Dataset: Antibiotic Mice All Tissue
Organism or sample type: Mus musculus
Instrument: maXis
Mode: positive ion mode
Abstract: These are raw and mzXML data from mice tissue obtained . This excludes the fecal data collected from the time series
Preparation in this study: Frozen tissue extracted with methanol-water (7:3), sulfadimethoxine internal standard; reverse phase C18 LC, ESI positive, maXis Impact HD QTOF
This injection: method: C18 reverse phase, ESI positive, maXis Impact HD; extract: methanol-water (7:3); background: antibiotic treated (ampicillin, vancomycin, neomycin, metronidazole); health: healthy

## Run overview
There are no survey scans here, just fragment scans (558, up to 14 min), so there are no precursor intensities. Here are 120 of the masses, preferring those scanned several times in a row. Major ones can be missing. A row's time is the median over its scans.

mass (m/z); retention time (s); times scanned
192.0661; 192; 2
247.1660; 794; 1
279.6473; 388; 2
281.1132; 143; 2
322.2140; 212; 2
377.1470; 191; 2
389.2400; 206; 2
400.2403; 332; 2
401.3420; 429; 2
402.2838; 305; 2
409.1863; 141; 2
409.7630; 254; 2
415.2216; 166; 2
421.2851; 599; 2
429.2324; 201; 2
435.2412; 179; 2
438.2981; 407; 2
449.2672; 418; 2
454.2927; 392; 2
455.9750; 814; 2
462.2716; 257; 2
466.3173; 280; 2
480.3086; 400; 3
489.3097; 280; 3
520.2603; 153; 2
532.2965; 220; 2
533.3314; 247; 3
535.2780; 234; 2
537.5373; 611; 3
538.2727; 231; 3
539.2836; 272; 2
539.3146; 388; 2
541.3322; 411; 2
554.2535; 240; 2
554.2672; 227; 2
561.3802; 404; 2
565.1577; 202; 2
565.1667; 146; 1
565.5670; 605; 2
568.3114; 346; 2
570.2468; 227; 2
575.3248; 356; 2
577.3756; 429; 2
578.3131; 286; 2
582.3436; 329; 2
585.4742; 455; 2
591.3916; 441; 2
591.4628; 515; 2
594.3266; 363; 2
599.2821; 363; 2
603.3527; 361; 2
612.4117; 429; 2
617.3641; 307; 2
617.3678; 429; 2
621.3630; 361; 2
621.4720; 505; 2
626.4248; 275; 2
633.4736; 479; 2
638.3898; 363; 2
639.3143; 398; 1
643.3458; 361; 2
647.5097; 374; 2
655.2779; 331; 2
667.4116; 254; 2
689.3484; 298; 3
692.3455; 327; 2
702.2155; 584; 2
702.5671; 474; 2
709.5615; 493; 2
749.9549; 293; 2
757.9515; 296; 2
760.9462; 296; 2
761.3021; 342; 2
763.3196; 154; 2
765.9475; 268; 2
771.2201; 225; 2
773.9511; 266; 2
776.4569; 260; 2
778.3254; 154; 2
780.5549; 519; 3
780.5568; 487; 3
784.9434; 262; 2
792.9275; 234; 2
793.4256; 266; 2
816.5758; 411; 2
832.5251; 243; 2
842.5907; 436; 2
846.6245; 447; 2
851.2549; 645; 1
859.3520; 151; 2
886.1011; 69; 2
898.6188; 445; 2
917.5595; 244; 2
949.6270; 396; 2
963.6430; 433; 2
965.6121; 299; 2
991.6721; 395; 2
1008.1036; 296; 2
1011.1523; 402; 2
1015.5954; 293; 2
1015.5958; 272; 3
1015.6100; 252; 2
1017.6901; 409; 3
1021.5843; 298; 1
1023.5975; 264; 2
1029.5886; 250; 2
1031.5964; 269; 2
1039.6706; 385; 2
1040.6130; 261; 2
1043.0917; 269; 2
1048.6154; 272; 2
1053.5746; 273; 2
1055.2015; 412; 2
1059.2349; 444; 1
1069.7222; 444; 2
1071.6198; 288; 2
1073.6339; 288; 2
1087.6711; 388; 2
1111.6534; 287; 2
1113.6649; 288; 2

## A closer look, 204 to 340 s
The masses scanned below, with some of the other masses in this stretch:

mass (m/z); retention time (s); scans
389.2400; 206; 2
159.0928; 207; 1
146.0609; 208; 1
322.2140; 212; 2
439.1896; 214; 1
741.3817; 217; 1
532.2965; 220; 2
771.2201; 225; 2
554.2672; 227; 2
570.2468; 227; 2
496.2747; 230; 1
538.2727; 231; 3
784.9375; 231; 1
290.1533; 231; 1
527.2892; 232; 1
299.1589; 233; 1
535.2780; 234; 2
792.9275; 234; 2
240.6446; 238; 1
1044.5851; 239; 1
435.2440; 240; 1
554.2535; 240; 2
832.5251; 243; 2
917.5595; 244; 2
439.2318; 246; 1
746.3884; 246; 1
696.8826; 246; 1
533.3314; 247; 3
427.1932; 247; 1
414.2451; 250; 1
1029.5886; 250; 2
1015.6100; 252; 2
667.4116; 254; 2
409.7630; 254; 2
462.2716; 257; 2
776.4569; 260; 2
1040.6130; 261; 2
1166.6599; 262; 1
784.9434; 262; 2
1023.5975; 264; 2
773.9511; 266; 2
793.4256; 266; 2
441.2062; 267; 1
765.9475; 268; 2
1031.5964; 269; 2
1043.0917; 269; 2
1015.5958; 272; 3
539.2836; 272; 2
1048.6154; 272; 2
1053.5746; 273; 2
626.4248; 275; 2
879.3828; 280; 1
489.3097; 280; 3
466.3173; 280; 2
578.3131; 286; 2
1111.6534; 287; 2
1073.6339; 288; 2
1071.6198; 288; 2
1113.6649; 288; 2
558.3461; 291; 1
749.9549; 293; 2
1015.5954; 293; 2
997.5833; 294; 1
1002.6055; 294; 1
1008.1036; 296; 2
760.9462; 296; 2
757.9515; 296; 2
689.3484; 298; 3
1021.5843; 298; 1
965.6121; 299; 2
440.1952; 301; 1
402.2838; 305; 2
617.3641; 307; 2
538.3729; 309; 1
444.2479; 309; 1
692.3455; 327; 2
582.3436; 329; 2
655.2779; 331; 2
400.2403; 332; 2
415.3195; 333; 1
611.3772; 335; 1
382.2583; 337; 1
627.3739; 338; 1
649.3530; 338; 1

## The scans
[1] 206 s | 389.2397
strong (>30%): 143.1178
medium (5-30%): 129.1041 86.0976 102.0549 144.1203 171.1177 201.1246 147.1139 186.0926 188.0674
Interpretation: Small ions: 171.1177 C13H15+, 129.1041 C6H13N2O+, 102.0549 C4H8NO2+, 86.0976 C5H12N+.

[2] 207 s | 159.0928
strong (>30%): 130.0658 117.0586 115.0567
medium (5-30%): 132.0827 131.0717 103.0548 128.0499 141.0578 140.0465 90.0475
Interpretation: C10H11N2+; most likely C10H10N2 as [M+H]+. No structure assigned. Estimated probability 0.85.
Peak assignments: m/z 132.0827 C9H10N+ (HCN lost) | m/z 130.0658 C9H8N+ (CH3N lost) | m/z 128.0499 C9H6N+ (CH5N lost) | m/z 103.0548 C8H7+ (C2H4N2 lost)
Structure candidates for C10H10N2 [M+H]+, most likely first: 0.12 Nicotyrine, Cn1cccc1-c1cccnc1 | 0.06 1,5-Naphthalenediamine, Nc1cccc2c(N)cccc12 | 0.04 2-methyl-8-quinolinamine, Cc1ccc2cccc(N)c2n1 | 0.78 not listed

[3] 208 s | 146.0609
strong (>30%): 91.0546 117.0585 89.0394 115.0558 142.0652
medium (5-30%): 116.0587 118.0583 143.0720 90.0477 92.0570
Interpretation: Ion formula C9H8NO+; adduct and structure open. Estimated probability 0.97. Likely class: Indoles and derivatives.
Peak assignments: m/z 91.0546 C7H7+ (C2HNO lost) | m/z 89.0394 C7H5+ (C2H3NO lost)

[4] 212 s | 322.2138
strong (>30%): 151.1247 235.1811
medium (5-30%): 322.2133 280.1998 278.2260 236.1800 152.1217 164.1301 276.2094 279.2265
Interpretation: Neutral losses: CO2 to 278.2260, CH2O2 to 276.2094. Ranked ion formulas (unconfirmed): C17H28N3O3+, score 0.82. If right, neutral C17H27N3O3, [M+H]+. If C17H28N3O3+: fragments: 278.2260 C16H28N3O+, 276.2094 C16H26N3O+, 235.1811 C14H23N2O+, 164.1301 C7H18NO3+, 151.1247 C9H15N2+.

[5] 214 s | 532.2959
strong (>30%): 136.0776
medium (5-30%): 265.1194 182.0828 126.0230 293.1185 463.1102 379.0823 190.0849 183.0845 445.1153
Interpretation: Ion formula probably C26H46NO8S+. This scan alone may not settle the call. Estimated probability 0.72.
Peak assignments: m/z 183.0845 C10H15OS+ | m/z 182.0828 C9H12NO3+ | m/z 136.0776 C8H10NO+ | m/z 126.0230 C2H8NO3S+
Structure candidates for C26H45NO8S [M+H]+, most likely first: 0.10 CC(CCC(=O)NCCS(=O)(=O)O)C1CCC2C3C(O)CC4C(O)C(O)CCC4(C)C3CC(O)C12C | 0.07 CCC12CCC(O)CC1C(O)C(O)C1C3CCC(C(C)CCC(=O)NCCS(=O)(=O)O)C3C(O)CC12 | 0.83 not listed

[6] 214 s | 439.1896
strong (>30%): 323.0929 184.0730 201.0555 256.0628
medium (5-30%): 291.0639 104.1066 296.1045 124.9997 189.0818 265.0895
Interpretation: Small ions: 104.1066 C5H14NO+.

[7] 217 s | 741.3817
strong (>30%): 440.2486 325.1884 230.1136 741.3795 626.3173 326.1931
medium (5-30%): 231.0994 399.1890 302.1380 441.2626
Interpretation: Ion formula probably C32H53N8O12+. Estimated probability 0.70.

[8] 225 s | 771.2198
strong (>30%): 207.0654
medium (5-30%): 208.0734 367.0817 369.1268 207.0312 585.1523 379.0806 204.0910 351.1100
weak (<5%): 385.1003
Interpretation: Ion formula probably C37H39O18+. This scan alone may not settle the call. Estimated probability 0.82.
Peak assignments: m/z 585.1523 C25H29O16+ (C12H10O2 lost) | m/z 379.0806 C21H15O7+ | m/z 369.1268 C28H17O+ | m/z 367.0817 C20H15O7+ | m/z 351.1100 C17H19O8+ | m/z 207.0654 C11H11O4+ | m/z 207.0312 C10H7O5+

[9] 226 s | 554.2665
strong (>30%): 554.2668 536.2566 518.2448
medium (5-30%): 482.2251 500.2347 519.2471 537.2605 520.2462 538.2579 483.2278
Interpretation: Neutral losses: H2O to 536.2566, 2 H2O to 518.2448, 3 H2O to 500.2347.

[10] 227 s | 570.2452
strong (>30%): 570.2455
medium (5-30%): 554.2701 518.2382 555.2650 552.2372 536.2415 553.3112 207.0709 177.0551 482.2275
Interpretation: Neutral losses: H2O to 552.2372.

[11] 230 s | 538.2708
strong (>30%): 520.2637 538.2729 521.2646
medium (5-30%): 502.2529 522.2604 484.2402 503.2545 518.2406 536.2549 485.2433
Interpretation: Neutral losses: H2O to 520.2637, 2 H2O to 502.2529, 3 H2O to 484.2402. Ranked ion formulas (unconfirmed): C33H36N3O4+, score 0.20.

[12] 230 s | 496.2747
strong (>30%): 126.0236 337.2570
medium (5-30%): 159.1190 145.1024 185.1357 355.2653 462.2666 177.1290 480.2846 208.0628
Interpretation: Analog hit: taurohyocholic acid | CC(CCC(=O)NCCS(=O)(=O)O)C1CCC2C3C(O)C(O)C4CC(O)CCC4(C)C3CCC12C | [M+H-H2O]+ | delta -2.0157 | -H2. Ion formula C26H42NO6S+. Treat the relationship as a lead only.
Peak assignments: m/z 185.1357 C11H21S+ | m/z 177.1290 C12H17O+ | m/z 145.1024 C11H13+ | m/z 126.0236 C2H8NO3S+

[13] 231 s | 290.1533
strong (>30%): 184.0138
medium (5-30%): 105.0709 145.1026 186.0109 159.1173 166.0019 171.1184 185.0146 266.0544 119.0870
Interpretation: Small ions: 159.1173 C12H15+, 145.1026 C11H13+, 105.0709 C8H9+.

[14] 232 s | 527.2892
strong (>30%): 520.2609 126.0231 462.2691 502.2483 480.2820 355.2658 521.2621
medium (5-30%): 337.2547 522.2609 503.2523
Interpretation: Unknown.

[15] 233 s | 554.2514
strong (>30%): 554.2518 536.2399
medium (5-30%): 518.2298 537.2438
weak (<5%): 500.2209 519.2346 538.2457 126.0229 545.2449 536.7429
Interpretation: Neutral losses: H2O to 536.2399, 2 H2O to 518.2298. Ranked ion formulas (unconfirmed): C29H36N3O8+, score 0.42.

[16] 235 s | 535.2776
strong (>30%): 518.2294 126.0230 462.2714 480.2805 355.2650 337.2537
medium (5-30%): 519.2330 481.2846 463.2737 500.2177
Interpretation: Ion formula probably C26H39N4O8+. This scan alone may not settle the call.

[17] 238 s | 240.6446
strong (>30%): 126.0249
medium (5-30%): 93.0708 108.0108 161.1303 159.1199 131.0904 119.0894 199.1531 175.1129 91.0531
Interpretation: No confident match or formula.

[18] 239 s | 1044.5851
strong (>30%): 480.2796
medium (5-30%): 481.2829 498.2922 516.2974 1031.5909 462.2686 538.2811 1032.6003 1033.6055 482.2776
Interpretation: Ion formula probably C52H90N3O14S2+. Estimated probability 0.90. Likely class: Steroids and steroid derivatives. Another ion of the same compound would help confirm this.

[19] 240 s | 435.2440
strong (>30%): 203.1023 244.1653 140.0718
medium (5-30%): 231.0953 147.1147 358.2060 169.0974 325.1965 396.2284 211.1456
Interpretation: Not annotated.

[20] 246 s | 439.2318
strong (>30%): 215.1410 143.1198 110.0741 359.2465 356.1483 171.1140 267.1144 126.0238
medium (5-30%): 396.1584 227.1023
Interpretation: C22H32N4NaO4+; most likely C22H32N4O4 as [M+Na]+. No structure assigned. Another ion of the same compound would help confirm this. Estimated probability 0.77.
Peak assignments: m/z 359.2465 C20H31N4O2+ (C2HNaO2 lost) | m/z 143.1198 C7H15N2O+

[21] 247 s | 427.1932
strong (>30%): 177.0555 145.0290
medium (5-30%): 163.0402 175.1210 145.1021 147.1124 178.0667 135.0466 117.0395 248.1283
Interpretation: Small ions: 147.1124 C6H15N2O2+, 145.1021 C11H13+.

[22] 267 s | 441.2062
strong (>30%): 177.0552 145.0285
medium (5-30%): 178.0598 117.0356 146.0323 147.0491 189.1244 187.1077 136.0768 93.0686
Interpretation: Likely Diferuloyl putrescine, COc1cc(C=CC(=O)NCCCCNC(=O)C=Cc2ccc(O)c(OC)c2)ccc1O (C24H28N2O6, [M+H]+). Estimated probability 0.77. Likely class: Cinnamic acids and derivatives.
Peak assignments: m/z 189.1244 C8H17N2O3+ | m/z 187.1077 C8H15N2O3+ | m/z 177.0552 C10H9O3+ feruloyl acylium | m/z 145.0285 C9H5O2+ | m/z 136.0768 C8H10NO+
Structure candidates for C24H28N2O6 [M+H]+, most likely first: 0.77 Diferuloyl putrescine, COc1cc(C=CC(=O)NCCCCNC(=O)C=Cc2ccc(O)c(OC)c2)ccc1O | 0.23 not listed

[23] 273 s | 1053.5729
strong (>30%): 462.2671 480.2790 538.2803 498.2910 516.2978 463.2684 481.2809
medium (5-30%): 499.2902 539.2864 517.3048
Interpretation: Ion formula C52H90N2NaO14S2+; adduct and structure open. Estimated probability 1.00. Likely class: Steroids and steroid derivatives.

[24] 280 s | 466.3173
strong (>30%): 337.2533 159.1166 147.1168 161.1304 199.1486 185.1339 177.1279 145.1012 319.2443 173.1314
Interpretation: glycohyocholic acid, CC(CCC(=O)NCC(=O)O)C1CCC2C3C(O)C(O)C4CC(O)CCC4(C)C3CCC12C or a close isomer (C26H43NO6, [M+H]+). Estimated probability 0.92. Likely class: Steroids and steroid derivatives.
Peak assignments: m/z 337.2533 C24H33O+ | m/z 319.2443 C24H31+ | m/z 199.1486 C15H19+ | m/z 185.1339 C14H17+ | m/z 177.1279 C12H17O+ | m/z 173.1314 C13H17+ | m/z 159.1166 C12H15+ | m/z 147.1168 C11H15+ | m/z 145.1012 C11H13+
Structure candidates for C26H43NO6 [M+H]+, most likely first: 0.23 glycohyocholic acid, CC(CCC(=O)NCC(=O)O)C1CCC2C3C(O)C(O)C4CC(O)CCC4(C)C3CCC12C | 0.10 CC(CCC(=O)NCC(=O)O)C1CCC2C3CC(O)C4CC(O)CCC4(C)C3CC(O)C12C | 0.05 CC(CCC(=O)NCC(=O)O)C1CCC2C3(O)CCC4CC(O)CCC4(C)C3CC(O)C12C | 0.04 CC12CCC3C(CCC4CCC(O)C(O)C43C)C1CCC2C(CO)CCC(=O)NCC(=O)O | 0.04 CC(CCC(=O)NCC(=O)O)C1CCC2C3CC(O)C4(O)CC(O)CCC4(C)C3CCC12C | 0.54 not listed

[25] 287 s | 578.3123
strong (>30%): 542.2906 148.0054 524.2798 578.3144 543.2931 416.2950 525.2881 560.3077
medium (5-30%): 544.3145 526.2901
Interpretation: C29H49NNaO7S+; most likely C29H49NO7S as [M+Na]+. No structure assigned. Estimated probability 0.92. Likely class: Steroids and steroid derivatives.
Peak assignments: m/z 578.3144 precursor | m/z 560.3077 C29H47NNaO6S+ (H2O lost)
Structure candidates for C29H49NO7S [M+Na]+, most likely first: 0.11 CC(=CCCC(C)C1CCC2C3C(O)CC4CC(O)CCC4(C)C3CC(O)C12C)C(=O)NCCS(=O)(=O)O (in silico) | 0.04 CC(=CCCC(C)C1CCC2C3C(O)C(O)C4CC(O)CCC4(C)C3CCC12C)C(=O)NCCS(=O)(=O)O (in silico) | 0.85 not listed

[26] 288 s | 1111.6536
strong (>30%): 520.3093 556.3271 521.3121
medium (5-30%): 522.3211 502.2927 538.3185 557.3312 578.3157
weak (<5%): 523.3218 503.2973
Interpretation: Comes out with scan 25, and together they fit one molecule, C29H49NO7S, as [M+Na]+ there and [2M+H]+ here. That would make the ion C58H99N2O14S2+.

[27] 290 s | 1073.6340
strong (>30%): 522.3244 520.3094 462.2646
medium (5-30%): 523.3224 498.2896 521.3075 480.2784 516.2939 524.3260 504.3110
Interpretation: Ion formula probably C50H97N4O16S2+. Another ion of the same compound would help confirm this. Much of the strong signal is not assigned to this ion.

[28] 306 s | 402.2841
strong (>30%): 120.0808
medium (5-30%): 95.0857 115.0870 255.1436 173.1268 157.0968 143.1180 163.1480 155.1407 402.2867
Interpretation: Ion formula C21H40NO6+; adduct and structure open. This scan alone may not settle the call.

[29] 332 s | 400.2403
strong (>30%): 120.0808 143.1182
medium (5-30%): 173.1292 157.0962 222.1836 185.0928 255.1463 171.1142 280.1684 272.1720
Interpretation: No annotation.

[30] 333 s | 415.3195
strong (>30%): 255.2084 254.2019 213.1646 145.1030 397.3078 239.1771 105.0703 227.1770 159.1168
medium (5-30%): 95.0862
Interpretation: C27H43O3+; most likely C27H46O5 as [M+H-2H2O]+. No structure assigned. Estimated probability 0.91. Likely class: Steroids and steroid derivatives.
Peak assignments: m/z 397.3078 C27H41O2+ (H2O lost) | m/z 213.1646 C16H21+ | m/z 159.1168 C12H15+ | m/z 145.1030 C11H13+ | m/z 105.0703 C8H9+ | m/z 95.0862 C7H11+
Structure candidates for C27H46O5 [M+H-2H2O]+, most likely first: 0.40 CC(CCCC(C)C1C(O)CC2C3C(O)CC4CC(O)CCC4(C)C3CCC21C)C(=O)O | 0.11 trihydroxycholestanoic acid, CC(CCCC(C)C1CCC2C3C(O)CC4CC(O)CCC4(C)C3CC(O)C12C)C(=O)O | 0.05 CC(CCCC(C)C1CC(O)C2C3C(O)CC4CC(O)CCC4(C)C3CCC12C)C(=O)O | 0.03 1beta,3alpha,7alpha-trihydroxy-5beta-cholestan-26-oic acid, CC(CCCC(C)C1CCC2C3C(O)CC4CC(O)CC(O)C4(C)C3CCC12C)C(=O)O | 0.41 not listed

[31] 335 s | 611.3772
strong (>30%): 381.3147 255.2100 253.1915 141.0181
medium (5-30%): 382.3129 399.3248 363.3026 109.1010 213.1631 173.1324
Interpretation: Ion formula C33H55O10+; adduct and structure open. Estimated probability 0.99. Likely class: Steroids and steroid derivatives.
Peak assignments: m/z 399.3248 C27H43O2+ | m/z 381.3147 C27H41O+ | m/z 255.2100 C19H27+ | m/z 213.1631 C16H21+ | m/z 173.1324 C13H17+ | m/z 141.0181 C6H5O4+ | m/z 109.1010 C8H13+

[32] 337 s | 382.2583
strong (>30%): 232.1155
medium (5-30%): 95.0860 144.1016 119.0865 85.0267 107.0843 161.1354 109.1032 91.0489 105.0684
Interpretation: Ion formula probably C21H36NO5+. Much of the strong signal is not assigned to this ion.

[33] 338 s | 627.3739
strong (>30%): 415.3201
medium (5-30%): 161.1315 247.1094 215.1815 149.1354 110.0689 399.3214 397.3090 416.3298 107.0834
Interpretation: Ion formula C33H55O11+; adduct and structure open. Estimated probability 0.94. Likely class: Steroids and steroid derivatives.
Peak assignments: m/z 415.3201 C27H43O3+ | m/z 397.3090 C27H41O2+ | m/z 215.1815 C16H23+ | m/z 161.1315 C12H17+

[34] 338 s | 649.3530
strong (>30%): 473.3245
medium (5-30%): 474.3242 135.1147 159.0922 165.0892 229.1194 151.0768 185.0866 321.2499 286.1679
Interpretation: Ion formula probably C33H54NaO11+. This scan alone may not settle the call. Estimated probability 0.77.
Peak assignments: m/z 473.3245 C27H46NaO5+ (C6H8O6 lost) | m/z 229.1194 C13H18NaO2+ | m/z 165.0892 C8H14NaO2+ | m/z 151.0768 C9H11O2+

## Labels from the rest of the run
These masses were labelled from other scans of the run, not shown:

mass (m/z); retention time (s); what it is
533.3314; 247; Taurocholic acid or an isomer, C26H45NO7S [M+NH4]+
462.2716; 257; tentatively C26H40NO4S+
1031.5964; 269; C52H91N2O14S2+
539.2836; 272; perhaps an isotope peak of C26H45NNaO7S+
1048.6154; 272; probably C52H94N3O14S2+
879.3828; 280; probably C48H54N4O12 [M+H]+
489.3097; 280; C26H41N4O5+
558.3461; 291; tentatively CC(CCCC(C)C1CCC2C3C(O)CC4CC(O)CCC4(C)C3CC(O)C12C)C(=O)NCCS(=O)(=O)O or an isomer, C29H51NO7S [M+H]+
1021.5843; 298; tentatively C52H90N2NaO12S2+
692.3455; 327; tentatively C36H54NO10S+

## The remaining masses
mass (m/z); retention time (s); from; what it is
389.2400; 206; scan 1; unknown
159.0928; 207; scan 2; probably C10H10N2 [M+H]+
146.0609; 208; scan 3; C9H8NO+
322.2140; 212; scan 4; unknown
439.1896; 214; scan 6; unknown
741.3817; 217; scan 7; tentatively C32H53N8O12+
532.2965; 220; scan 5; tentatively C26H46NO8S+
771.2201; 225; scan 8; tentatively C37H39O18+
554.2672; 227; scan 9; unknown
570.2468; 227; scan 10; unknown
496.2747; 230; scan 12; C26H42NO6S+
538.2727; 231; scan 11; unknown
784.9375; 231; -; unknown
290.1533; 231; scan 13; unknown
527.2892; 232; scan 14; unknown
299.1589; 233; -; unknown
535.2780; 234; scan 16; tentatively C26H39N4O8+
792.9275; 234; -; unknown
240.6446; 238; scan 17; unknown
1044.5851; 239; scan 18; tentatively C52H90N3O14S2+
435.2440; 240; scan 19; unknown
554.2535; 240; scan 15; unknown
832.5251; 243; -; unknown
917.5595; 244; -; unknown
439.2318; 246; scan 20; probably C22H32N4O4 [M+Na]+
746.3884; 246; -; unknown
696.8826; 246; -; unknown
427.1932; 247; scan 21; unknown
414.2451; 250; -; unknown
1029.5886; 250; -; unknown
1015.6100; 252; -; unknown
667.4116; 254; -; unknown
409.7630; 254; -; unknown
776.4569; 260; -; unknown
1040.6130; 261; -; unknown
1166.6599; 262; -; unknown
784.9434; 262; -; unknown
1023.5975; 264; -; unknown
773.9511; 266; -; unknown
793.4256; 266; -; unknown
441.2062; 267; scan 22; likely Diferuloyl putrescine, C24H28N2O6 [M+H]+
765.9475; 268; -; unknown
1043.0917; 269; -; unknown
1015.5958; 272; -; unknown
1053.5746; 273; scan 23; C52H90N2NaO14S2+
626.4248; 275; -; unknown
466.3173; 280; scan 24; glycohyocholic acid or an isomer, C26H43NO6 [M+H]+
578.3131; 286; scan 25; probably C29H49NO7S [M+Na]+
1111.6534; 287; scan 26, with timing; probably [2M+H]+ of the molecule that gives 578.3131 (C29H49NO7S)
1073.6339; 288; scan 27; tentatively C50H97N4O16S2+ (the spectrum may be mixed)
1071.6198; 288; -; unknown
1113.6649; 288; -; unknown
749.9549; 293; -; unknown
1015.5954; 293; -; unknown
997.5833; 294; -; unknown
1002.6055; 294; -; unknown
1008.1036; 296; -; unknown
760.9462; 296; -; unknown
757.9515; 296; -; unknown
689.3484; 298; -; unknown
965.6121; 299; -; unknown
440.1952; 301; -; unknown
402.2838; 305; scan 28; probably C21H40NO6+
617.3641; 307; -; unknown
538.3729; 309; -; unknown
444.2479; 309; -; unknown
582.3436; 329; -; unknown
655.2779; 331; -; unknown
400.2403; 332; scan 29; unknown
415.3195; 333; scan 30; probably C27H46O5 [M+H-2H2O]+
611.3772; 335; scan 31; C33H55O10+
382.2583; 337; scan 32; tentatively C21H36NO5+ (the spectrum may be mixed)
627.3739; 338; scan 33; C33H55O11+
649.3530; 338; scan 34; tentatively C33H54NaO11+

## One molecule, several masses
- At 286 s, 2 masses probably come from one molecule, C29H49NO7S: 578.3131 [M+Na]+ and 1111.6534 [2M+H]+.